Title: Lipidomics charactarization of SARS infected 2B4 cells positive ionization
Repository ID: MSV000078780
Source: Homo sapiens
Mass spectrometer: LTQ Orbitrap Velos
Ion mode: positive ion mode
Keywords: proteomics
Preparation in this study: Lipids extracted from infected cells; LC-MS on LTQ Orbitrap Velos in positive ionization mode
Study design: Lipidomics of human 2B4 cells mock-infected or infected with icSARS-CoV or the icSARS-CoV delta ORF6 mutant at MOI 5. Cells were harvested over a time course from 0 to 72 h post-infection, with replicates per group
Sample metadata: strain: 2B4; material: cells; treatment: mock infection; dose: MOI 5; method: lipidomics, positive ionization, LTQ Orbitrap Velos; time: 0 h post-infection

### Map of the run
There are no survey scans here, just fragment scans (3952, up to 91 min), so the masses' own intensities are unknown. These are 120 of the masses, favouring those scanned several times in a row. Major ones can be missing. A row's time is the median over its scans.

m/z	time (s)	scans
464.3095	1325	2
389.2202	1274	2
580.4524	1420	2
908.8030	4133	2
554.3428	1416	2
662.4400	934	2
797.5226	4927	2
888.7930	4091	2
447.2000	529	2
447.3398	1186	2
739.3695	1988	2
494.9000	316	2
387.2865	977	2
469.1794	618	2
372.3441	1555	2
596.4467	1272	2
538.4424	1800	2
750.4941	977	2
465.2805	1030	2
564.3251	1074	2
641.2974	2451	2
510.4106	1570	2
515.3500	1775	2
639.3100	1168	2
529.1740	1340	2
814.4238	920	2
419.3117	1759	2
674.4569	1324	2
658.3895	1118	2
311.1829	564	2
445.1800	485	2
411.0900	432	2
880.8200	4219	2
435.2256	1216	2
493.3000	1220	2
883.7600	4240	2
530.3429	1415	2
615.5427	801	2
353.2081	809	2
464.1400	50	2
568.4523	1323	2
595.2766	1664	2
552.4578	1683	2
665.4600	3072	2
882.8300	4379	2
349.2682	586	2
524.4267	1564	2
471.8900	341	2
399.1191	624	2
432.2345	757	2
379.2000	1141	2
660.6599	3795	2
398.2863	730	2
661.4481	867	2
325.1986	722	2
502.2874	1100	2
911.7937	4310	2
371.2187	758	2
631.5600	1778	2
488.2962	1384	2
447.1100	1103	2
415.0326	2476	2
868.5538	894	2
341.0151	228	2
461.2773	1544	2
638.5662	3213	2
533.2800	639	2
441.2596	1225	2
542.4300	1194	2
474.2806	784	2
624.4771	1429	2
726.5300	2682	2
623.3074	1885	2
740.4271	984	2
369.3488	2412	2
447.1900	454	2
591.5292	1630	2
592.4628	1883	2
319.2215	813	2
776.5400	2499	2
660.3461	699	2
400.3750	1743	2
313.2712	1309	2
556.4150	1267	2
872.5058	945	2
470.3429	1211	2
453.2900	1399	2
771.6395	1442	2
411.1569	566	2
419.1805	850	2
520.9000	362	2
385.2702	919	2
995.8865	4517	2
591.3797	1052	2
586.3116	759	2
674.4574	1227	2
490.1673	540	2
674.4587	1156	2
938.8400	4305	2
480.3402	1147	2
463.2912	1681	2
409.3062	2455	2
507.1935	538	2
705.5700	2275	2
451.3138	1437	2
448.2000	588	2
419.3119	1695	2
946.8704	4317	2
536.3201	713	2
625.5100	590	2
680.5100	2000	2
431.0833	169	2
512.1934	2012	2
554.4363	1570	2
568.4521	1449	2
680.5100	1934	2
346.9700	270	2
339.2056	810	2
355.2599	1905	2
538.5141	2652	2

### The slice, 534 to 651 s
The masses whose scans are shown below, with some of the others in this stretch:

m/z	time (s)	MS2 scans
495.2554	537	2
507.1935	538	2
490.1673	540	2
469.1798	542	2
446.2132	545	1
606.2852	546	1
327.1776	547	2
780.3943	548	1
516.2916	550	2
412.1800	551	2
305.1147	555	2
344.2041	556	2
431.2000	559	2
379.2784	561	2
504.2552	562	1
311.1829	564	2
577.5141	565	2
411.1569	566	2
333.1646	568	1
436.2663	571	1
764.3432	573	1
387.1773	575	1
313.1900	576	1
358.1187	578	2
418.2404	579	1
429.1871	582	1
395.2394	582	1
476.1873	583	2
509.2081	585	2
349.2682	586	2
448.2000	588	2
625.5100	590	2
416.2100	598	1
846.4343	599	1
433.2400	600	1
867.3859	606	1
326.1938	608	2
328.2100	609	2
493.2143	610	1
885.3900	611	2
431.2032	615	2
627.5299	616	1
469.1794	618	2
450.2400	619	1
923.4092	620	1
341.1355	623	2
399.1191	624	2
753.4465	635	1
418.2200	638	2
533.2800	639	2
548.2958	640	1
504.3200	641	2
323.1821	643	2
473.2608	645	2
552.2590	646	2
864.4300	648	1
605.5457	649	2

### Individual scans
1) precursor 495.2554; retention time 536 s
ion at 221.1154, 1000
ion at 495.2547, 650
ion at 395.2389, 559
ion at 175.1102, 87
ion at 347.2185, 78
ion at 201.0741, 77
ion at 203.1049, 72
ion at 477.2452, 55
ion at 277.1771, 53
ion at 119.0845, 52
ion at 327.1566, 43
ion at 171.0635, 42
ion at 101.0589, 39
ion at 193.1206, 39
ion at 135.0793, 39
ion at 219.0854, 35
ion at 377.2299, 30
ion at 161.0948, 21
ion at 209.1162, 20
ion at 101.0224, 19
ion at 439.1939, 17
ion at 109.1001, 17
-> Ranked ion formulas (unconfirmed): C26H39O9+ 0.88; C27H35N4O5+ 0.09. If C26H39O9+: peaks explained: 477.2452 C26H37O8+, 395.2389 C22H35O6+, 347.2185 C21H31O4+, 277.1771 C17H25O3+, 221.1154 C13H17O3+, 203.1049 C13H15O2+, 201.0741 C9H13O5+, 175.1102 C12H15O+, 171.0635 C8H11O4+, 119.0845 C9H11+. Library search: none.

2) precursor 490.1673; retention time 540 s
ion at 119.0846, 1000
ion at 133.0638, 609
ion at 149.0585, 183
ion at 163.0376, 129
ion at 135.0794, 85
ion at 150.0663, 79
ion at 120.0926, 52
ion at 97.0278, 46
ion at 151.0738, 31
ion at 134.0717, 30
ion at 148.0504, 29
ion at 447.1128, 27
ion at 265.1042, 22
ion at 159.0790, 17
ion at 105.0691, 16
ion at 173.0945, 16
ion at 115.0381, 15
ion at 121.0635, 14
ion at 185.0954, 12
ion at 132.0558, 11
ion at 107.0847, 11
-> Ranked ion formulas (unconfirmed): C24H28NO10+ 0.83. If C24H28NO10+: assigned ions: 163.0376 C9H7O3+, 149.0585 C9H9O2+, 135.0794 C9H11O+, 133.0638 C9H9O+, 119.0846 C9H11+, 97.0278 C5H5O2+. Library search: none.

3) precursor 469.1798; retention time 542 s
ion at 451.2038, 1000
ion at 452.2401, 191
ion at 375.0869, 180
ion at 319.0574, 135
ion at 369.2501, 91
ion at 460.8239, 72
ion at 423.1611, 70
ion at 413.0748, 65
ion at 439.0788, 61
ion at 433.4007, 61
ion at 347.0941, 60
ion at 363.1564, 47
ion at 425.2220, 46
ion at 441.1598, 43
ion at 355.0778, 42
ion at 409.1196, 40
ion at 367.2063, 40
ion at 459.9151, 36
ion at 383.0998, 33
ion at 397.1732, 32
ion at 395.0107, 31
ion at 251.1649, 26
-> Best ion formula, uncertain: C24H30NaO8+. A better scan would help confirm this. Much of the strong signal is not assigned to this ion.

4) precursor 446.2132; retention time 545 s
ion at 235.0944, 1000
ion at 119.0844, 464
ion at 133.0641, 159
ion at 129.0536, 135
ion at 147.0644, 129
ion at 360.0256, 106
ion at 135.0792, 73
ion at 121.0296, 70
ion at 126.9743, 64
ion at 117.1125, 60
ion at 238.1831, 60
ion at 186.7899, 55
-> C24H32NO7+; most likely C24H28O7 as [M+NH4]+. No structure assigned. (p = 0.72).
Peak formulas, by exact mass: 235.0944 C13H15O4+; 147.0644 C6H11O4+; 135.0792 C9H11O+; 133.0641 C9H9O+; 129.0536 C6H9O3+; 119.0844 C9H11+

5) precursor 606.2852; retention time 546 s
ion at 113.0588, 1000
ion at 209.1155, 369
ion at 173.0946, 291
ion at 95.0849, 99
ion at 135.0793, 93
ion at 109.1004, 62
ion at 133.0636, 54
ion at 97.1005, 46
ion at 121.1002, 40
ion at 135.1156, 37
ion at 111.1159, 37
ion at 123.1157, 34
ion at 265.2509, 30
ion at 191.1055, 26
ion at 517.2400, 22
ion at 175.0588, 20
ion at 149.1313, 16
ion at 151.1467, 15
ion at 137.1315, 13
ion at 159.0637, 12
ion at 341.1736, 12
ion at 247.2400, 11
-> C31H44NO11+; most likely C31H40O11 as [M+NH4]+. No structure assigned. (p = 0.80). Likely class: Benzene and substituted derivatives.
Peak formulas, by exact mass: 209.1155 C12H17O3+; 173.0946 C12H13O+; 135.0793 C9H11O+; 133.0636 C9H9O+; 113.0588 C6H9O2+; 109.1004 C8H13+; 97.1005 C7H13+; 95.0849 C7H11+

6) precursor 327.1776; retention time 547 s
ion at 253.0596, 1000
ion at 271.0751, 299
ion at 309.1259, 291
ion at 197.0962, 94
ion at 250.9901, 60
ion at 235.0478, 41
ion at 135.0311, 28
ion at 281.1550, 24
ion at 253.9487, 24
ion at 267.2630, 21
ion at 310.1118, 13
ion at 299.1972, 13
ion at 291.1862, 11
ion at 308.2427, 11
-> Best ion formula, uncertain: C17H27O6+. A better scan would help confirm this. Much of the strong signal is not assigned to this ion.

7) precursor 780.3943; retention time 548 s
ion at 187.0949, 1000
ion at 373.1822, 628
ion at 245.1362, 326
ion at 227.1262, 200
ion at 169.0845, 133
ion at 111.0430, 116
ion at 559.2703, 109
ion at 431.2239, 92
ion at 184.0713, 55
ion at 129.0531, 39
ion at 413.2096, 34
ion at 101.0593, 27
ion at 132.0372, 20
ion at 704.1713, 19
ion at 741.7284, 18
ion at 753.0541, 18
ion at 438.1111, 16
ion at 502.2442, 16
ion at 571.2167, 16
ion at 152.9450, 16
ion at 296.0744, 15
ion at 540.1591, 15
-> C36H62NO17+; most likely C36H58O17 as [M+NH4]+. No structure assigned. (p = 0.74).
Peak formulas, by exact mass: 559.2703 C27H43O12+; 431.2239 C21H35O9+; 373.1822 C18H29O8+; 245.1362 C12H21O5+; 227.1262 C12H19O4+; 187.0949 C9H15O4+; 169.0845 C9H13O3+; 111.0430 C6H7O2+

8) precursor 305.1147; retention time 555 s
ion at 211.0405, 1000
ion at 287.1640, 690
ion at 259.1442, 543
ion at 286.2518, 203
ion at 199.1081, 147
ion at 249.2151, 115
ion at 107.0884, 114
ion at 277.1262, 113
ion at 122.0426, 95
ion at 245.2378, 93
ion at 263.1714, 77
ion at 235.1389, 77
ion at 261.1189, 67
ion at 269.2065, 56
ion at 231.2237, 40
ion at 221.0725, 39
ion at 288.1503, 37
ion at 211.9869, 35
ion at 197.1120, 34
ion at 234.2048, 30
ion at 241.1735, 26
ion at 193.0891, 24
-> Composition C20H17O3+; not identified further. A better scan would help confirm this.

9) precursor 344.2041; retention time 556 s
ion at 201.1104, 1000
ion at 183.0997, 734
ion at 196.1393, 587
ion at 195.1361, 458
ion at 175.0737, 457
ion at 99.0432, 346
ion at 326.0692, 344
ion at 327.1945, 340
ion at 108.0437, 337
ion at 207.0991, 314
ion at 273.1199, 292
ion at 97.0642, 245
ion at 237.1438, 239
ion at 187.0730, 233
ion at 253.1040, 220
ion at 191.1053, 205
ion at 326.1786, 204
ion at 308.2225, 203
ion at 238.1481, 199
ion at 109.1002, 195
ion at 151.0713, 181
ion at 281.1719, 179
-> Best ion formula, uncertain: C17H30NO6+. (p = 0.86).
Peak formulas, by exact mass: 281.1719 C16H25O4+ loss of CH5NO2; 273.1199 C12H19NO6+•; 201.1104 C10H17O4+; 195.1361 C12H19O2+; 187.0730 C12H11O2+; 183.0997 C10H15O3+; 175.0737 C11H11O2+; 109.1002 C8H13+; 99.0432 C5H7O2+; 97.0642 C6H9O+

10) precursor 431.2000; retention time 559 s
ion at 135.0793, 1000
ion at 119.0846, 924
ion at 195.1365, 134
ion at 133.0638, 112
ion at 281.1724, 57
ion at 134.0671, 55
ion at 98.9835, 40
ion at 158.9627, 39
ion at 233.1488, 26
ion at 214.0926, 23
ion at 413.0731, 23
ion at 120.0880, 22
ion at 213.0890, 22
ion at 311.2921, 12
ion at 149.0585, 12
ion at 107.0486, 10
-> Fragments with one fitting formula: 119.0846 C9H11+. Formula: undetermined. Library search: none.

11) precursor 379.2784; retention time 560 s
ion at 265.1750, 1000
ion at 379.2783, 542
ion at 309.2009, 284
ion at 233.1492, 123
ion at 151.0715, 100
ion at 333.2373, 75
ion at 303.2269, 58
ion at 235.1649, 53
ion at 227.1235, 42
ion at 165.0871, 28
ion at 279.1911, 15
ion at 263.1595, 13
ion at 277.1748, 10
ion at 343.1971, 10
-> Ranked ion formulas (unconfirmed): C21H40NaO4+ 0.21. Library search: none.

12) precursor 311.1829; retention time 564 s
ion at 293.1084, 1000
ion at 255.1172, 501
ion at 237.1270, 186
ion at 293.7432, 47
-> Best ion formula, uncertain: C17H27O5+. A better scan would help confirm this. Much of the strong signal is not assigned to this ion.

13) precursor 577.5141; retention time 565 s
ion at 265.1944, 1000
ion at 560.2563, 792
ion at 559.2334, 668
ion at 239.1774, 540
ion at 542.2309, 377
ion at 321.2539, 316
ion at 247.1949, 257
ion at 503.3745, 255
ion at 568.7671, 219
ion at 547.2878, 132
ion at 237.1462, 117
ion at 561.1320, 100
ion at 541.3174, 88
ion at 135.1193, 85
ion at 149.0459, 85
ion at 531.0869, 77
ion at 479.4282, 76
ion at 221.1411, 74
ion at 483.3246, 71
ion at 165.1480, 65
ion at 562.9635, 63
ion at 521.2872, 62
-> Composition C37H69O4+; not identified further. A better scan would help confirm this.

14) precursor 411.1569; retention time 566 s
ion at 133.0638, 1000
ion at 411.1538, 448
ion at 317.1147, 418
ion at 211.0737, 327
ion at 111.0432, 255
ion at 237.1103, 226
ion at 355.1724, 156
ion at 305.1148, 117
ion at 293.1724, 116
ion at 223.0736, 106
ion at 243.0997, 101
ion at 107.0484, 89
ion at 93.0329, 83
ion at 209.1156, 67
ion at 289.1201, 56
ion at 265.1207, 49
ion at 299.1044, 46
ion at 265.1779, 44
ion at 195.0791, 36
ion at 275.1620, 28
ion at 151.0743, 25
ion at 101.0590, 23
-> Fragments with one fitting formula: 107.0484 C7H7O+, 93.0329 C6H5O+. Ranked ion formulas (unconfirmed): C24H27O4S+ 0.15. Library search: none.

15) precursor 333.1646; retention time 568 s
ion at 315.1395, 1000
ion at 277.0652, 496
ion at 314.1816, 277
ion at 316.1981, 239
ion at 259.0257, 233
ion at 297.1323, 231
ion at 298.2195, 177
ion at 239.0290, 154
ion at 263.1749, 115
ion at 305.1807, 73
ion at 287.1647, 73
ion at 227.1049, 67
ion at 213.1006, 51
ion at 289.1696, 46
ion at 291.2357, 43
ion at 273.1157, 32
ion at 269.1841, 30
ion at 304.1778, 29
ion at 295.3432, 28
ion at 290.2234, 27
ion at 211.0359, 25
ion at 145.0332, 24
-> Best ion formula, uncertain: C17H26NaO5+. A better scan would help confirm this. Much of the strong signal is not assigned to this ion.

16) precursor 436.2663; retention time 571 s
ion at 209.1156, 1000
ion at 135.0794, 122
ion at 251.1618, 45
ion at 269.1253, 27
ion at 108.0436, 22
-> [M+NH4]+ of C24H34O6, probably CC(C)OCC(O)COc1ccc(C(C)(C)c2ccc(OCC(O)CO)cc2)cc1. (p = 0.78). Likely class: Benzene and substituted derivatives.
Candidates for C24H34O6 [M+NH4]+, with the chance of each: CC(C)OCC(O)COc1ccc(C(C)(C)c2ccc(OCC(O)CO)cc2)cc1: 78%; other: 22%
Peak formulas, by exact mass: 251.1618 C15H23O3+ (piece *C(C)(C)c1ccc(OCC(O)COC(C)C)cc1); 209.1156 C12H17O3+; 135.0794 C9H11O+

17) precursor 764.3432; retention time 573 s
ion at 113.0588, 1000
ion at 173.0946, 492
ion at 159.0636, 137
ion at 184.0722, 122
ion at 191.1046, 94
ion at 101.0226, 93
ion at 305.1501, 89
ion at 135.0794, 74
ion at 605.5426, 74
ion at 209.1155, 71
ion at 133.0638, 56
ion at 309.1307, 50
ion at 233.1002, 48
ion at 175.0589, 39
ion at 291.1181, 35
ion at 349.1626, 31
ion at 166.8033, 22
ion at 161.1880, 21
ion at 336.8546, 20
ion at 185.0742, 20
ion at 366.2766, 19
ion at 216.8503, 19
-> C38H54NO15+; most likely C38H50O15 as [M+NH4]+. No structure assigned. (p = 0.73).
Peak formulas, by exact mass: 309.1307 C16H21O6+; 305.1501 C21H21O2+; 233.1002 C10H17O6+; 209.1155 C12H17O3+; 191.1046 C12H15O2+; 173.0946 C12H13O+; 159.0636 C7H11O4+; 135.0794 C9H11O+; 133.0638 C9H9O+; 113.0588 C6H9O2+; 101.0226 C4H5O3+

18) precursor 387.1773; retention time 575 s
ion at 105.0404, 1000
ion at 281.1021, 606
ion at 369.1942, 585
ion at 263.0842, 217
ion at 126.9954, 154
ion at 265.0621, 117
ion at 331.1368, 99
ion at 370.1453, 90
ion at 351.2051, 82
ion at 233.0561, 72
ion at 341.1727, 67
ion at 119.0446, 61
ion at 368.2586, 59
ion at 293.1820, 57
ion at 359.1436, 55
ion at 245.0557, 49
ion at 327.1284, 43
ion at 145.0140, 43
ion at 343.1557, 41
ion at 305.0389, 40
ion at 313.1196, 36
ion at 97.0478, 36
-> Best ion formula, uncertain: C22H27O6+. A better scan would help confirm this. Much of the strong signal is not assigned to this ion.

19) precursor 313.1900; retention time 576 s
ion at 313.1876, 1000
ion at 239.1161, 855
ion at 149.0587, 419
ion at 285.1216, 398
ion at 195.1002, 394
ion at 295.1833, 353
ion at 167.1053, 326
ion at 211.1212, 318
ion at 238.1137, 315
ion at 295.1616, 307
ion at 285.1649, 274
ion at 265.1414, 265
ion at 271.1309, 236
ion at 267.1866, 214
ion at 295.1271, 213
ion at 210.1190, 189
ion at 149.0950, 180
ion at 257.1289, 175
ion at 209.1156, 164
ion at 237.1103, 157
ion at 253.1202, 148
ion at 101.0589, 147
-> Neutral losses: C4H8 to 257.1289. Fragments with one fitting formula: 149.0950 C10H13O+. Formula: undetermined. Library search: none.

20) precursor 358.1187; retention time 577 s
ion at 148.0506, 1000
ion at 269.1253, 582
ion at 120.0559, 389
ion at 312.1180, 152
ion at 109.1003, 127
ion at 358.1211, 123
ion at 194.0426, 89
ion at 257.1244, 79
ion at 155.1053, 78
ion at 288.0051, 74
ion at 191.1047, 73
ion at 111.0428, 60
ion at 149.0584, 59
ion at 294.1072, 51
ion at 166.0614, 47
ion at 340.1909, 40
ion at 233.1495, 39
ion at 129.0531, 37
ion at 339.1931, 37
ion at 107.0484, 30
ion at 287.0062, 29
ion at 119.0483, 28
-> Ranked ion formulas (unconfirmed): C18H20N3O3S+ 0.58. If right, neutral C18H19N3O3S, [M+H]+. If C18H20N3O3S+: assigned product ions: 269.1253 C16H17N2O2+, 191.1047 C12H15O2+, 155.1053 C9H15O2+, 149.0584 C9H9O2+, 111.0428 C6H7O2+, 109.1003 C8H13+. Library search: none.

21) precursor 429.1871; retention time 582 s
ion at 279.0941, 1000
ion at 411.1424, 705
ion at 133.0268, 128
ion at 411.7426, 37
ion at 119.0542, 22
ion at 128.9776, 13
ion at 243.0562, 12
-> Best ion formula, uncertain: C24H29O7+. A better scan would help confirm this. Much of the strong signal is not assigned to this ion.

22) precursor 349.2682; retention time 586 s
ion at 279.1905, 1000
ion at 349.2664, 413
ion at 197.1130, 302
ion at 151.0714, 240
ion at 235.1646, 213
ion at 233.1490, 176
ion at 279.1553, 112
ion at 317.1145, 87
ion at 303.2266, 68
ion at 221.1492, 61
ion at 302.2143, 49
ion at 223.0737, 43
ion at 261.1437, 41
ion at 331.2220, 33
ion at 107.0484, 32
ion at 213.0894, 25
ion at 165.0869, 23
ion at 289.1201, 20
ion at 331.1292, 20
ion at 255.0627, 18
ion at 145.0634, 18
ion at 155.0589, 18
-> Ranked ion formulas (unconfirmed): C20H38NaO3+ 0.14. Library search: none.

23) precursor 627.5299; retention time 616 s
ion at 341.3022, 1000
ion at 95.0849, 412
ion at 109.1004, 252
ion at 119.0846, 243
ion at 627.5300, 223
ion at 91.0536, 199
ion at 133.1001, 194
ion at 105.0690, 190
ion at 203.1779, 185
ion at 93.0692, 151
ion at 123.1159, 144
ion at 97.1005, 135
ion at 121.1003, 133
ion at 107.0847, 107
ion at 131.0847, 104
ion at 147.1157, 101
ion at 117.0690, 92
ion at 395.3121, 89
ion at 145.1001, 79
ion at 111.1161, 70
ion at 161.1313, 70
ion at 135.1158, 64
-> C41H71O4+; most likely C41H72O5 as [M+H-H2O]+. No structure assigned. (p = 0.95). Likely class: Glycerolipids.
Peak formulas, by exact mass: 627.5300 C41H71O4+ precursor; 395.3121 C24H43O4+; 341.3022 C21H41O3+; 203.1779 C15H23+; 161.1313 C12H17+; 147.1157 C11H15+; 145.1001 C11H13+; 135.1158 C10H15+; 133.1001 C10H13+; 131.0847 C10H11+; 123.1159 C9H15+; 121.1003 C9H13+; 119.0846 C9H11+; 117.0690 C9H9+; 111.1161 C8H15+; 109.1004 C8H13+; 107.0847 C8H11+; 105.0690 C8H9+; 97.1005 C7H13+; 95.0849 C7H11+; 93.0692 C7H9+; 91.0536 C7H7+

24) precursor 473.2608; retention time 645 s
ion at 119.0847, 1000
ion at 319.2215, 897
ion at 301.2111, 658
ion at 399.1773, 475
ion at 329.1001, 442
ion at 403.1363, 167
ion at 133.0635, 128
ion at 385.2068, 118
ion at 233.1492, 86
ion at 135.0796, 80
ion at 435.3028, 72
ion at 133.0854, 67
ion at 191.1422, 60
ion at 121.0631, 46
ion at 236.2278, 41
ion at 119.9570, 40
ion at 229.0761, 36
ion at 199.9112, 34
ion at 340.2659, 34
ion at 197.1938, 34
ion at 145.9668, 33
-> Fragments with one fitting formula: 135.0796 C9H11O+, 133.0854 C6H13O3+, 119.0847 C9H11+. Formula: undetermined. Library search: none.

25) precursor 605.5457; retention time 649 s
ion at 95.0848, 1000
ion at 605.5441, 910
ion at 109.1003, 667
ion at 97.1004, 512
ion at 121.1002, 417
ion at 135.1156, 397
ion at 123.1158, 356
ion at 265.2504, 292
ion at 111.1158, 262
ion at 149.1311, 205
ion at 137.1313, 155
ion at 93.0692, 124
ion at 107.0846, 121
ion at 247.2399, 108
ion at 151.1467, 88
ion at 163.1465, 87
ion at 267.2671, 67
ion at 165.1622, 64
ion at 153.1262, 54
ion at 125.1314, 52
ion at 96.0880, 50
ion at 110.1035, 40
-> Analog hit: DG 34:1 | [M+H-H2O]+ | delta +28.0313 | +C2H4. Ion formula C39H73O4+. Treat the relationship as a lead only.
Peak formulas, by exact mass: 605.5441 C39H73O4+ precursor; 267.2671 C18H35O+; 265.2504 C18H33O+; 247.2399 C18H31+; 165.1622 C12H21+; 163.1465 C12H19+; 151.1467 C11H19+; 149.1311 C11H17+; 137.1313 C10H17+; 135.1156 C10H15+; 125.1314 C9H17+; 123.1158 C9H15+; 121.1002 C9H13+; 111.1158 C8H15+; 109.1003 C8H13+; 107.0846 C8H11+; 97.1004 C7H13+; 95.0848 C7H11+; 93.0692 C7H9+

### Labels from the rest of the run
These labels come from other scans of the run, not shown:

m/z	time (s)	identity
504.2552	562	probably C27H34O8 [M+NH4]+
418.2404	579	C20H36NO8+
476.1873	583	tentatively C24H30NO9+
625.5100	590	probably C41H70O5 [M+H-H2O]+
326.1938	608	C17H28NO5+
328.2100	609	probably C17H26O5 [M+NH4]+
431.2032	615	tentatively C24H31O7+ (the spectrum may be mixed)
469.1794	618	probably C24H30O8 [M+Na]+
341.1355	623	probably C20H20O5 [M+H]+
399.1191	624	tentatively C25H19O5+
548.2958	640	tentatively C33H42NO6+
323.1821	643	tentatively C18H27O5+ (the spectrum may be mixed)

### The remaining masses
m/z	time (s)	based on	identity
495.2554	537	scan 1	unknown
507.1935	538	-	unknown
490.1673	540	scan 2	unknown
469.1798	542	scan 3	tentatively C24H30NaO8+ (the spectrum may be mixed)
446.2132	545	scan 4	probably C24H28O7 [M+NH4]+
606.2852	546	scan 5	probably C31H40O11 [M+NH4]+
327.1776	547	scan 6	tentatively C17H27O6+ (the spectrum may be mixed)
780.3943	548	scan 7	probably C36H58O17 [M+NH4]+
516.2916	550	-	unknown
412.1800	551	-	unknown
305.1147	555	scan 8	probably C20H17O3+
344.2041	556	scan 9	tentatively C17H30NO6+
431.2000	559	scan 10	unknown
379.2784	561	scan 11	unknown
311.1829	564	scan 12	tentatively C17H27O5+ (the spectrum may be mixed)
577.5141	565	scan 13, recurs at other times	probably C37H69O4+ (perhaps background, or a peak's tail)
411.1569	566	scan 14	unknown
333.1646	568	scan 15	tentatively C17H26NaO5+ (the spectrum may be mixed)
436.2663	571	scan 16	likely CC(C)OCC(O)COc1ccc(C(C)(C)c2ccc(OCC(O)CO)cc2)cc1, C24H34O6 [M+NH4]+, usually a lab contaminant
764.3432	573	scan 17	probably C38H50O15 [M+NH4]+
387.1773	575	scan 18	tentatively C22H27O6+ (the spectrum may be mixed)
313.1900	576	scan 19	unknown
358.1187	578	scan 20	unknown
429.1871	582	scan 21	tentatively C24H29O7+ (the spectrum may be mixed)
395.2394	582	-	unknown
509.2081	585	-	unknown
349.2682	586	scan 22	unknown
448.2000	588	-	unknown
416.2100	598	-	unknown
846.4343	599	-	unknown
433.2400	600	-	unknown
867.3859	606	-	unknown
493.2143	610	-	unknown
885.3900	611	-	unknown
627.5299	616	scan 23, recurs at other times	probably C41H72O5 [M+H-H2O]+ (perhaps background, or a peak's tail)
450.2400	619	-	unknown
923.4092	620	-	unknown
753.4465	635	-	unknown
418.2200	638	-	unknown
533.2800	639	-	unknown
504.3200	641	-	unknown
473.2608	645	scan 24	unknown
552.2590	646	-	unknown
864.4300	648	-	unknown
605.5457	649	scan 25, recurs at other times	C39H73O4+ (perhaps background, or a peak's tail)